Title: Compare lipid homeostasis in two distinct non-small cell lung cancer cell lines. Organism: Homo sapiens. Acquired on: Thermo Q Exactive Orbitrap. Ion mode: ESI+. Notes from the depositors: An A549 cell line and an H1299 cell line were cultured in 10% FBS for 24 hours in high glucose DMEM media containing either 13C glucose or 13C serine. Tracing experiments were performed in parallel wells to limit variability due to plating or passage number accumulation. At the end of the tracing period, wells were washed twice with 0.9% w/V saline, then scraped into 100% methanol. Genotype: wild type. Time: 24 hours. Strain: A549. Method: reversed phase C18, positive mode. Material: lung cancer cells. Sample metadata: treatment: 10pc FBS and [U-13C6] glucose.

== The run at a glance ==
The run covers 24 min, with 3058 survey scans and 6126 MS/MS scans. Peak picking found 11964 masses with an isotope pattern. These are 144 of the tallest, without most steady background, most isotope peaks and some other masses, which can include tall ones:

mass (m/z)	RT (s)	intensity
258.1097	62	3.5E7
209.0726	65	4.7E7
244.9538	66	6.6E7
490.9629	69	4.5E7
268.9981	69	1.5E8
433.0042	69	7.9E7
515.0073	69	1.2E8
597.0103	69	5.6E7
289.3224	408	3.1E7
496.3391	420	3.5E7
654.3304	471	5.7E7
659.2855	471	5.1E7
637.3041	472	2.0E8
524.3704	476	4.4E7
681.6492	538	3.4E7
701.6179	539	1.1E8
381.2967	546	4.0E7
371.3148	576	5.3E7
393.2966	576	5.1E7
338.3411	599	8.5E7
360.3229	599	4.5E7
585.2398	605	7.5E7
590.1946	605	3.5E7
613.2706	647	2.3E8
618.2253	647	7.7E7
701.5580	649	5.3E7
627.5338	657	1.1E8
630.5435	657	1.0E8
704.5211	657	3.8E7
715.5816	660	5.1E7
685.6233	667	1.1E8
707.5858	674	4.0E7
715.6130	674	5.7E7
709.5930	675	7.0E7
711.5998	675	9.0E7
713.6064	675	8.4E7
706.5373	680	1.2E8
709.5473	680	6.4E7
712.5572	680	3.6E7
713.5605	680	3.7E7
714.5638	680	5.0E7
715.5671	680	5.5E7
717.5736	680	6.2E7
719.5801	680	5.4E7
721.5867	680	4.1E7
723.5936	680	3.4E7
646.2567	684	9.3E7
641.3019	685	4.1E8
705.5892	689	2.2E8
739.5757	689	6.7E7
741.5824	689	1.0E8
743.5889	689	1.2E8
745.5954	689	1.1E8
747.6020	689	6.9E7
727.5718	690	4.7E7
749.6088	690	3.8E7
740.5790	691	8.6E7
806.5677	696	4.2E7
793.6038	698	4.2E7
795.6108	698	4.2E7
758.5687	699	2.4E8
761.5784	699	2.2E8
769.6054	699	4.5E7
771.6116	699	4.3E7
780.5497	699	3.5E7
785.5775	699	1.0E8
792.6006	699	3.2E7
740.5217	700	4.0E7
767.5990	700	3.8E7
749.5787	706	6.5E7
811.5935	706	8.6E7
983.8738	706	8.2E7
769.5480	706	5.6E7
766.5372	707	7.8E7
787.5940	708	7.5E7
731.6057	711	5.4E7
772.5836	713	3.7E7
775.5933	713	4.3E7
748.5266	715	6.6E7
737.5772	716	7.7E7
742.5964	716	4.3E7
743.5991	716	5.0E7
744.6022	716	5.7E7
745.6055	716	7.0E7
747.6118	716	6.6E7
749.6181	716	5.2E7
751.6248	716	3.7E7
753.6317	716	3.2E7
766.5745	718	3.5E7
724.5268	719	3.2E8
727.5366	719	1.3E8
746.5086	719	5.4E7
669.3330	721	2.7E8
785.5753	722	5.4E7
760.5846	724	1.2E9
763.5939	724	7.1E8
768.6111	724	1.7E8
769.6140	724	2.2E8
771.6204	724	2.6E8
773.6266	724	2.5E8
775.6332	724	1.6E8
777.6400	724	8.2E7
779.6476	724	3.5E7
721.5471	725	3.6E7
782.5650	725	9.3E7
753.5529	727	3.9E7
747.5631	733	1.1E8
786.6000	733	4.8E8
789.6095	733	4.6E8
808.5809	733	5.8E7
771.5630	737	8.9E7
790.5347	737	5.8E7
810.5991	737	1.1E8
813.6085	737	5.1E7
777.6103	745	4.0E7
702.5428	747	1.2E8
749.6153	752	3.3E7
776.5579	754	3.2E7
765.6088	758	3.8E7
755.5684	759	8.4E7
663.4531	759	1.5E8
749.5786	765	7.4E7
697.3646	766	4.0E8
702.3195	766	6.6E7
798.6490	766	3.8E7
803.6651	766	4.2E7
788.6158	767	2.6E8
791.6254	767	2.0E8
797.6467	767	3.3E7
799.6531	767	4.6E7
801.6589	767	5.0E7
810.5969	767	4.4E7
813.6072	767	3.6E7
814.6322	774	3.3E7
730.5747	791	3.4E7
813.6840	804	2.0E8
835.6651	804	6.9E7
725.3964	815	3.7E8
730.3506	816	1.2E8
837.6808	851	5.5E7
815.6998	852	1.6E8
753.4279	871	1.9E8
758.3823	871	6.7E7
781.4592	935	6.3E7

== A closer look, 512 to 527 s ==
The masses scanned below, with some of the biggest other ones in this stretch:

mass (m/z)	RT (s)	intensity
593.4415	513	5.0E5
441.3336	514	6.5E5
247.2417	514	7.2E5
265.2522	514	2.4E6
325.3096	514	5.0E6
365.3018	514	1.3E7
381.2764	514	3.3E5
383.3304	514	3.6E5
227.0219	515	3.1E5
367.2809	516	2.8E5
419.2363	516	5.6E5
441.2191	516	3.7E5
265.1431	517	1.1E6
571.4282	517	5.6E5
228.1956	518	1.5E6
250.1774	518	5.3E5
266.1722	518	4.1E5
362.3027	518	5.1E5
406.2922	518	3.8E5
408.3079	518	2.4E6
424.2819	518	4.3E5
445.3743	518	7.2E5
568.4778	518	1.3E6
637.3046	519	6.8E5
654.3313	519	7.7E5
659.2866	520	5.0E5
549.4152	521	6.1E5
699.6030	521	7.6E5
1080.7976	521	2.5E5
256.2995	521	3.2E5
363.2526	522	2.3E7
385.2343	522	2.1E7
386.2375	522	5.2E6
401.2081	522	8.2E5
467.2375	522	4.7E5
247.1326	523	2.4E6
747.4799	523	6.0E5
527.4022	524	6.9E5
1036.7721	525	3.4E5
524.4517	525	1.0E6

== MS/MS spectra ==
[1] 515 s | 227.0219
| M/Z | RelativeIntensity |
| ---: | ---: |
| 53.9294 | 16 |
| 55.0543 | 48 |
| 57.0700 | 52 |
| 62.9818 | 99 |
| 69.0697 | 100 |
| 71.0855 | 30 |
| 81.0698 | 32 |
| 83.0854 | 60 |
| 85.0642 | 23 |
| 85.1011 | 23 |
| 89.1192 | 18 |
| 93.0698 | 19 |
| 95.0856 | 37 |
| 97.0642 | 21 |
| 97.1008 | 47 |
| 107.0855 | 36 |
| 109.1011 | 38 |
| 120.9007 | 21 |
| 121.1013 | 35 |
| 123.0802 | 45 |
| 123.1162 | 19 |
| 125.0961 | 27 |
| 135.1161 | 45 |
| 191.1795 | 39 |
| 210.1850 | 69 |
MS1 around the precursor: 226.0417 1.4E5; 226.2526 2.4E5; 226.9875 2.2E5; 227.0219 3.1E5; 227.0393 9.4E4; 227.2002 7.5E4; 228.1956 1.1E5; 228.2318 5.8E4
By mass alone: 71.0855 C5H11+, 69.0697 C5H9+, 57.0700 C4H9+, 55.0543 C4H7+. Formula: undetermined. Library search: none. The spectrum may be mixed.

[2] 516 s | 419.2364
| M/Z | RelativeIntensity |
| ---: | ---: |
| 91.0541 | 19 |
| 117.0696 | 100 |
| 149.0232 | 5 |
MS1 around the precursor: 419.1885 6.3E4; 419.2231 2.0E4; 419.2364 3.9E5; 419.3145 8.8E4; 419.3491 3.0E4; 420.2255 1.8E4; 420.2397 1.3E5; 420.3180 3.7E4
By mass alone: 117.0696 C9H9+, 91.0541 C7H7+. Commonly read as 91.0541 (benzyl or tropylium), though other structures fit. Formula: undetermined. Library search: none.

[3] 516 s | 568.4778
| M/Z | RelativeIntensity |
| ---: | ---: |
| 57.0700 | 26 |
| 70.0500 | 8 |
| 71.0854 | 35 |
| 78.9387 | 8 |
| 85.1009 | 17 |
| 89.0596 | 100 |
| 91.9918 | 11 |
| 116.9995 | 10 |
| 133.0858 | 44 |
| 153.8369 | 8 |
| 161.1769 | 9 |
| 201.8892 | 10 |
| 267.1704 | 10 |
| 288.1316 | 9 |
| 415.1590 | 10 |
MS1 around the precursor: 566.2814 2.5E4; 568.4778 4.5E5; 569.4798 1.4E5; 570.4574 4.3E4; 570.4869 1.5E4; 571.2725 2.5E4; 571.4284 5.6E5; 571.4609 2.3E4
C30H66NO8+; most likely C30H62O8 as [M+NH4]+. No structure assigned.
Candidates for C30H62O8 [M+NH4]+, with the chance of each: CCCCCCCCCCCCCCCCOCCOCCOCCOCCOCCOCCOCCO (0.51); none of these (0.49)
Peak assignments: 57.0700 C4H9+; 71.0854 C5H11+; 85.1009 C6H13+

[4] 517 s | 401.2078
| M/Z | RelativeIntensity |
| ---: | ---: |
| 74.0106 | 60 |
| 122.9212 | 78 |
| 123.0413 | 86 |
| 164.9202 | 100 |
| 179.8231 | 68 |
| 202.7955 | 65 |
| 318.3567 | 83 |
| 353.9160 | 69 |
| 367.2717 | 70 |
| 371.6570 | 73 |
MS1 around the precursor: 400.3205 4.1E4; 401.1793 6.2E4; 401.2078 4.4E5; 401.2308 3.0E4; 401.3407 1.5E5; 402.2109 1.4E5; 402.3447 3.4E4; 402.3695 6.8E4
Tentative composition C22H34KO4+. This ion alone may not settle the call. Much of the strong signal is not assigned to this ion.

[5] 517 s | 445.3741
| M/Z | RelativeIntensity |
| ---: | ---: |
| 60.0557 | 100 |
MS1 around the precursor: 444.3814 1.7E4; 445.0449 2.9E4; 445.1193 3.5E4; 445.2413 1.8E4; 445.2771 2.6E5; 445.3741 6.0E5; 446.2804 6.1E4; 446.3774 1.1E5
Formula only (level 4): C23H48N4O4, [M+H]+.

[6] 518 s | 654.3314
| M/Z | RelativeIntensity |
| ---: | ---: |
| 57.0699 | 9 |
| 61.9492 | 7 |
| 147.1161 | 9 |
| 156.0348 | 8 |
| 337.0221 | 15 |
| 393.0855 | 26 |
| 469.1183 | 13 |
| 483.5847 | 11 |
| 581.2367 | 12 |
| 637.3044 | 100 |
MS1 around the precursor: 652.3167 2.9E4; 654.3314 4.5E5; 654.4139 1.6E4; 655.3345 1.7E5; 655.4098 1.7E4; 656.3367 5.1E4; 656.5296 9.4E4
[M+NH4]+ of C33H50O8P2; best candidate, uncertain: CC(C)(C)c1ccc(OP2(=O)OCC3(CO2)COP(=O)(Oc2ccc(C(C)(C)C)cc2C(C)(C)C)OC3)c(C(C)(C)C)c1.
Candidates for C33H50O8P2 [M+NH4]+, with the chance of each: CC(C)(C)c1ccc(OP2(=O)OCC3(CO2)COP(=O)(Oc2ccc(C(C)(C)C)cc2C(C)(C)C)OC3)c(C(C)(C)C)c1 (0.59); none of these (0.41)
Peak assignments: 57.0699 C4H9+; 147.1161 C11H15+; 337.0221 C11H15O8P2+; 393.0855 C15H23O8P2+; 469.1183 C21H27O8P2+ (loss of C12H27N); 637.3044 C33H51O8P2+ (loss of NH3)

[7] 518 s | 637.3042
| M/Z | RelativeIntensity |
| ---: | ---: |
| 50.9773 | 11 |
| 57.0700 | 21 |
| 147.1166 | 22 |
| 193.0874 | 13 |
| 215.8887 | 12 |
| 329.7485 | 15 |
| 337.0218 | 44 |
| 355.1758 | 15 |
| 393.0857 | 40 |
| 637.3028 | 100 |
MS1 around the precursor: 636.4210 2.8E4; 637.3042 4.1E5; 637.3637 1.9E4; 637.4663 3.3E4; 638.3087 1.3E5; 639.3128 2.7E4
Appears at about the same time as scan 6, and the two masses fit one molecule, C33H50O8P2, as [M+NH4]+ there and [M+H]+ here. [M+H]+ of C33H50O8P2; best candidate, uncertain: CC(C)(C)c1ccc(OP2(=O)OCC3(CO2)COP(=O)(Oc2ccc(C(C)(C)C)cc2C(C)(C)C)OC3)c(C(C)(C)C)c1. This scan alone may not settle the call.
Candidates for C33H50O8P2 [M+H]+, with the chance of each: CC(C)(C)c1ccc(OP2(=O)OCC3(CO2)COP(=O)(Oc2ccc(C(C)(C)C)cc2C(C)(C)C)OC3)c(C(C)(C)C)c1 (0.60); none of these (0.40)
Peak assignments: 57.0700 C4H9+; 147.1166 C11H15+; 337.0218 C11H15O8P2+; 393.0857 C15H23O8P2+; 637.3028 C33H51O8P2+ precursor

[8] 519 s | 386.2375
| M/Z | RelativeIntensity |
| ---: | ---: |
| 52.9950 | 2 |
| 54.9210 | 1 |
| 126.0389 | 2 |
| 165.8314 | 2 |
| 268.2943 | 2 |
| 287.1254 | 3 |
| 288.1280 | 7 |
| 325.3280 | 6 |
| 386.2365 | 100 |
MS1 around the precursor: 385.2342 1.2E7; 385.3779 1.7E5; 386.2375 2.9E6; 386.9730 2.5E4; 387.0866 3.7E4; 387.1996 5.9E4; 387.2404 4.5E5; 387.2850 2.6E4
Tentative composition C22H34NaO4+. The selected precursor is its M+1 isotope peak.

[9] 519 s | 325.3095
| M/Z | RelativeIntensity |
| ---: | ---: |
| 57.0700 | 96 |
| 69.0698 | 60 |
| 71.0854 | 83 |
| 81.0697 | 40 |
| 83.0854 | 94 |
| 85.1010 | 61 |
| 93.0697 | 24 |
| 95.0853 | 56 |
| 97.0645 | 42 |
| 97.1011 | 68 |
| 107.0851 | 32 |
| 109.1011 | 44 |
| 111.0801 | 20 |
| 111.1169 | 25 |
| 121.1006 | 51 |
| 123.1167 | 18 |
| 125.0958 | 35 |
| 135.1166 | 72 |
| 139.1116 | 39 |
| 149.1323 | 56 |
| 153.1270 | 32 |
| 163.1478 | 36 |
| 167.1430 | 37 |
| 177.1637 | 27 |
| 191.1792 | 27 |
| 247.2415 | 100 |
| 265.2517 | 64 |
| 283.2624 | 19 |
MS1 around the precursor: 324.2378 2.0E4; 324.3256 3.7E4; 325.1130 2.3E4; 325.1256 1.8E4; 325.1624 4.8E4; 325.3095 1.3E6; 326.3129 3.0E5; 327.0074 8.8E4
Tentatively methyl 7-hydroxyicosanoate, CCCCCCCCCCCCCC(O)CCCCCC(=O)OC or a related isomer (C21H42O3, [M+H-H2O]+).
Peak assignments: 57.0700 C4H9+; 69.0698 C5H9+; 71.0854 C5H11+; 81.0697 C6H9+; 83.0854 C6H11+; 85.1010 C6H13+; 93.0697 C7H9+; 95.0853 C7H11+; 97.0645 C6H9O+; 97.1011 C7H13+; 107.0851 C8H11+; 109.1011 C8H13+; 111.0801 C7H11O+; 111.1169 C8H15+; 121.1006 C9H13+; 123.1167 C9H15+; 125.0958 C8H13O+; 135.1166 C10H15+; 139.1116 C9H15O+ (loss of C12H26O); 149.1323 C11H17+; 153.1270 C10H17O+ (loss of C11H24O); 163.1478 C12H19+; 167.1430 C11H19O+ (loss of C10H22O); 177.1637 C13H21+; 247.2415 C18H31+; 265.2517 C18H33O+ (loss of C3H8O); 283.2624 C18H35O2+ (loss of C3H6)

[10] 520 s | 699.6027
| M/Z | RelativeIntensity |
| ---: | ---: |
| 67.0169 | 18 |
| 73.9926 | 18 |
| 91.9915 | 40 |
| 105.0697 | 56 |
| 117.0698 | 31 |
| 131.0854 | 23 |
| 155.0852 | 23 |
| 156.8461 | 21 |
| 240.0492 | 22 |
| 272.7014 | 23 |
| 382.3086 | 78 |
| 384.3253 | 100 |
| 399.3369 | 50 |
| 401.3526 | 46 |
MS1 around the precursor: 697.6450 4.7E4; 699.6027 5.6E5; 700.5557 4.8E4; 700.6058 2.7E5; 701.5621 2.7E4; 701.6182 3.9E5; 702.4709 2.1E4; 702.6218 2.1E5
Ranked ion formulas (unconfirmed): C44H79N2O4+ 0.74. If C44H79N2O4+: peaks explained: 401.3526 C26H45N2O+, 399.3369 C26H43N2O+, 384.3253 C26H42NO+, 382.3086 C26H40NO+, 155.0852 C12H11+, 131.0854 C10H11+, 117.0698 C9H9+, 105.0697 C8H9+, 67.0169 C4H3O+. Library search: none.

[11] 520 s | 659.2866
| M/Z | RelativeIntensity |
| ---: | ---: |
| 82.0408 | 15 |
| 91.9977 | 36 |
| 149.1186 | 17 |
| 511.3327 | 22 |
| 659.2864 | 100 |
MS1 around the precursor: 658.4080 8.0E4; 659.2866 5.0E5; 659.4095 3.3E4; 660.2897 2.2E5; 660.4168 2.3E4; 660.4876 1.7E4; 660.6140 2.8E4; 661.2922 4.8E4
Appears at about the same time as scan 6, and the two masses fit one molecule, C33H50O8P2, as [M+NH4]+ there and [M+Na]+ here. So this ion is probably C33H50NaO8P2+.

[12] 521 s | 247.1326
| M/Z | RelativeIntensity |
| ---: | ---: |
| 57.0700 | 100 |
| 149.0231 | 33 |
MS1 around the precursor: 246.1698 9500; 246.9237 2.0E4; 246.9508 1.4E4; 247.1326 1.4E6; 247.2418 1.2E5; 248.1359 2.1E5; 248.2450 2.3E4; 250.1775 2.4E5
The ion is C15H19O3+.
Peak assignments: 57.0700 C4H9+ (loss of C11H10O3); 149.0231 C8H5O3+ (loss of C7H14)

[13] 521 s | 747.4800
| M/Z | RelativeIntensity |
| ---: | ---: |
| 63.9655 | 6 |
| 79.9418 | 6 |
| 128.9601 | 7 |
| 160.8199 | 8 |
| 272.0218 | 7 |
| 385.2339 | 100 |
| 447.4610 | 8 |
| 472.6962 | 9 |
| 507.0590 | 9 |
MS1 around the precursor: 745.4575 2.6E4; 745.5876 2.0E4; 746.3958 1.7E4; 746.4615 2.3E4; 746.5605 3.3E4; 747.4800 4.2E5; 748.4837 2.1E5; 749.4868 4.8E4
Elutes with scan 4, and the two masses fit one molecule, C22H34O4, as [M+K]+ there and [2M+Na]+ here. The ion is then C44H68NaO8+.
Peak assignments: 385.2339 C22H34NaO4+

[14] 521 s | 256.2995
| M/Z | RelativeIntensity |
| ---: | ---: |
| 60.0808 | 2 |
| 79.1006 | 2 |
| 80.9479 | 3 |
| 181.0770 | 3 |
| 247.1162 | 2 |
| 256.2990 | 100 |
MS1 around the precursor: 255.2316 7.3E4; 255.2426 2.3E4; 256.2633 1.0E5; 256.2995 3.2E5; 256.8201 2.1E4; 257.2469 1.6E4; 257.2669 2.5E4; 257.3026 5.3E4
Tentative composition C17H38N+.

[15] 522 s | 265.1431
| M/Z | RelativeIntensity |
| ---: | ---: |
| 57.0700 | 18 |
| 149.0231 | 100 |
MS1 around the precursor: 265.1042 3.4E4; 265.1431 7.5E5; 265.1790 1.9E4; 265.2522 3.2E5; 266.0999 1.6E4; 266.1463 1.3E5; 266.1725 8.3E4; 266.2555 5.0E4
C15H21O4+; most likely C15H20O4 as [M+H]+. No structure assigned.
Peak assignments: 57.0700 C4H9+; 149.0231 C8H5O3+ (loss of C7H16O)

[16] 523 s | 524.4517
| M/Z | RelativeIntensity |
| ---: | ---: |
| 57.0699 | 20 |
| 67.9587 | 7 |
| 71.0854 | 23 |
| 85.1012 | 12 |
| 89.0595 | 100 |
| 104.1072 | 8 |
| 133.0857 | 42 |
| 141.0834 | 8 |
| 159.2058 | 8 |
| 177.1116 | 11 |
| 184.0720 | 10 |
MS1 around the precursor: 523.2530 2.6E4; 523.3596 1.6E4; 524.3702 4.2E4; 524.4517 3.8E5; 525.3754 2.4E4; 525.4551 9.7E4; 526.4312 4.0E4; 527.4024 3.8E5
Tentatively CCCCCCCCCCCCCCCCOCCOCCOCCOCCOCCOCCO or a related isomer (C28H58O7, [M+NH4]+).
Peak assignments: 57.0699 C4H9+; 71.0854 C5H11+; 85.1012 C6H13+

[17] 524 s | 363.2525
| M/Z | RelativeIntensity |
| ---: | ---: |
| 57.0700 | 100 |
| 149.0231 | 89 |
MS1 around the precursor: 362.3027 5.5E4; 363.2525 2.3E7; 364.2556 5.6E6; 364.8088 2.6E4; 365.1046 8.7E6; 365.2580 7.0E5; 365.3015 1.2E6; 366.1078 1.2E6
Comes out with scan 4, and the two masses fit one molecule, C22H34O4, as [M+K]+ there and [M+H]+ here. Tentatively Diheptyl phthalate, CCCCCCCOC(=O)c1ccccc1C(=O)OCCCCCCC or a related isomer (C22H34O4, [M+H]+).
Peak assignments: 57.0700 C4H9+; 149.0231 C8H5O3+

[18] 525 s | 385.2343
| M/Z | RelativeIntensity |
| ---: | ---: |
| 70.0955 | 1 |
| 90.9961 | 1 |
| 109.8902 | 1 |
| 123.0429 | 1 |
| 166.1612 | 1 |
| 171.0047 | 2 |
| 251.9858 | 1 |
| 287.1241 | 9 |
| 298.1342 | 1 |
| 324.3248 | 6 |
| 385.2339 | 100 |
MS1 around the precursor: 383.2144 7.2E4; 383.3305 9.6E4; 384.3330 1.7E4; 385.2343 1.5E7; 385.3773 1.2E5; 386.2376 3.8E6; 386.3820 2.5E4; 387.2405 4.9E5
Comes out with scan 17, and together they fit one molecule, C22H34O4, as [M+H]+ there and [M+Na]+ here. Tentatively Diheptyl phthalate, CCCCCCCOC(=O)c1ccccc1C(=O)OCCCCCCC or a related isomer (C22H34O4, [M+Na]+).

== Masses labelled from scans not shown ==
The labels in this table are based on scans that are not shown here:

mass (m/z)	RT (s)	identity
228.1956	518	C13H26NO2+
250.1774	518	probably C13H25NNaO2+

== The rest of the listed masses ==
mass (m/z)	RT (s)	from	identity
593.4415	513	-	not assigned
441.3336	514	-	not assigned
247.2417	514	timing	probably an in-source fragment of the molecule that gives 325.3096 (tentatively methyl 7-hydroxyicosanoate or an isomer)
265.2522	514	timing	probably an in-source fragment of the molecule that gives 325.3096 (tentatively methyl 7-hydroxyicosanoate or an isomer)
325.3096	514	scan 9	tentatively methyl 7-hydroxyicosanoate or an isomer, C21H42O3 [M+H-H2O]+
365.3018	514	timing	probably [M+Na]+ of the molecule that gives 325.3096 (tentatively methyl 7-hydroxyicosanoate or an isomer)
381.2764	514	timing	probably [M+K]+ of the molecule that gives 325.3096 (tentatively methyl 7-hydroxyicosanoate or an isomer)
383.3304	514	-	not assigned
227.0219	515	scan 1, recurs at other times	not assigned (perhaps background, or a peak's tail)
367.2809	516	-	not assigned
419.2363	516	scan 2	not assigned
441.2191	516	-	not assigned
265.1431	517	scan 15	probably C15H20O4 [M+H]+
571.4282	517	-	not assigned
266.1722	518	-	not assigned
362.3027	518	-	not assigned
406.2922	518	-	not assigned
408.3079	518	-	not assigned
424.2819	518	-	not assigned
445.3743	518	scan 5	probably C23H48N4O4 [M+H]+
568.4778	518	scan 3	probably C30H62O8 [M+NH4]+
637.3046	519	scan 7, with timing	probably [M+H]+ of the molecule that gives 654.3313 (C33H50O8P2), usually a lab contaminant
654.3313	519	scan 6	tentatively CC(C)(C)c1ccc(OP2(=O)OCC3(CO2)COP(=O)(Oc2ccc(C(C)(C)C)cc2C(C)(C)C)OC3)c(C(C)(C)C)c1, C33H50O8P2 [M+NH4]+, usually a lab contaminant
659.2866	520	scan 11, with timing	probably [M+Na]+ of the molecule that gives 654.3313 (C33H50O8P2), usually a lab contaminant
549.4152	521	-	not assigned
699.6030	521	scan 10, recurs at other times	not assigned (perhaps background, or a peak's tail)
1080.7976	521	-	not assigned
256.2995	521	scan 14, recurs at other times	tentatively C17H38N+ (perhaps background, or a peak's tail)
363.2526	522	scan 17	tentatively Diheptyl phthalate or an isomer, C22H34O4 [M+H]+, usually a lab contaminant
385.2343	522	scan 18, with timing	probably [M+Na]+ of the molecule that gives 363.2526 (tentatively Diheptyl phthalate or an isomer), usually a lab contaminant
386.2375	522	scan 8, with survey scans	probably an isotope peak of 385.2343
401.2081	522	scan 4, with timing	probably [M+K]+ of the molecule that gives 363.2526 (tentatively Diheptyl phthalate or an isomer), usually a lab contaminant
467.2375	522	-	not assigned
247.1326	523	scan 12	C15H19O3+
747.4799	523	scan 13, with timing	probably [2M+Na]+ of the molecule that gives 363.2526 (tentatively Diheptyl phthalate or an isomer), usually a lab contaminant
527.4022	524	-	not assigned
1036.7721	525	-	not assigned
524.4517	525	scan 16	tentatively CCCCCCCCCCCCCCCCOCCOCCOCCOCCOCCOCCO or an isomer, C28H58O7 [M+NH4]+, usually a lab contaminant

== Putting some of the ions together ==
- At 514 s, 5 masses probably come from one molecule, tentatively methyl 7-hydroxyicosanoate or an isomer (C21H42O3): 325.3096 [M+H-H2O]+, 365.3018 [M+Na]+, 381.2764 [M+K]+, 247.2417 fragment and 265.2522 fragment.
- At 519 s, 3 masses probably come from one molecule, tentatively CC(C)(C)c1ccc(OP2(=O)OCC3(CO2)COP(=O)(Oc2ccc(C(C)(C)C)cc2C(C)(C)C)OC3)c(C(C)(C)C)c1 (C33H50O8P2), usually a lab contaminant: 654.3313 [M+NH4]+, 637.3046 [M+H]+ and 659.2866 [M+Na]+.
- At 522 s, 4 masses probably come from one molecule, tentatively Diheptyl phthalate or an isomer (C22H34O4), usually a lab contaminant: 363.2526 [M+H]+, 385.2343 [M+Na]+, 401.2081 [M+K]+ and 747.4799 [2M+Na]+.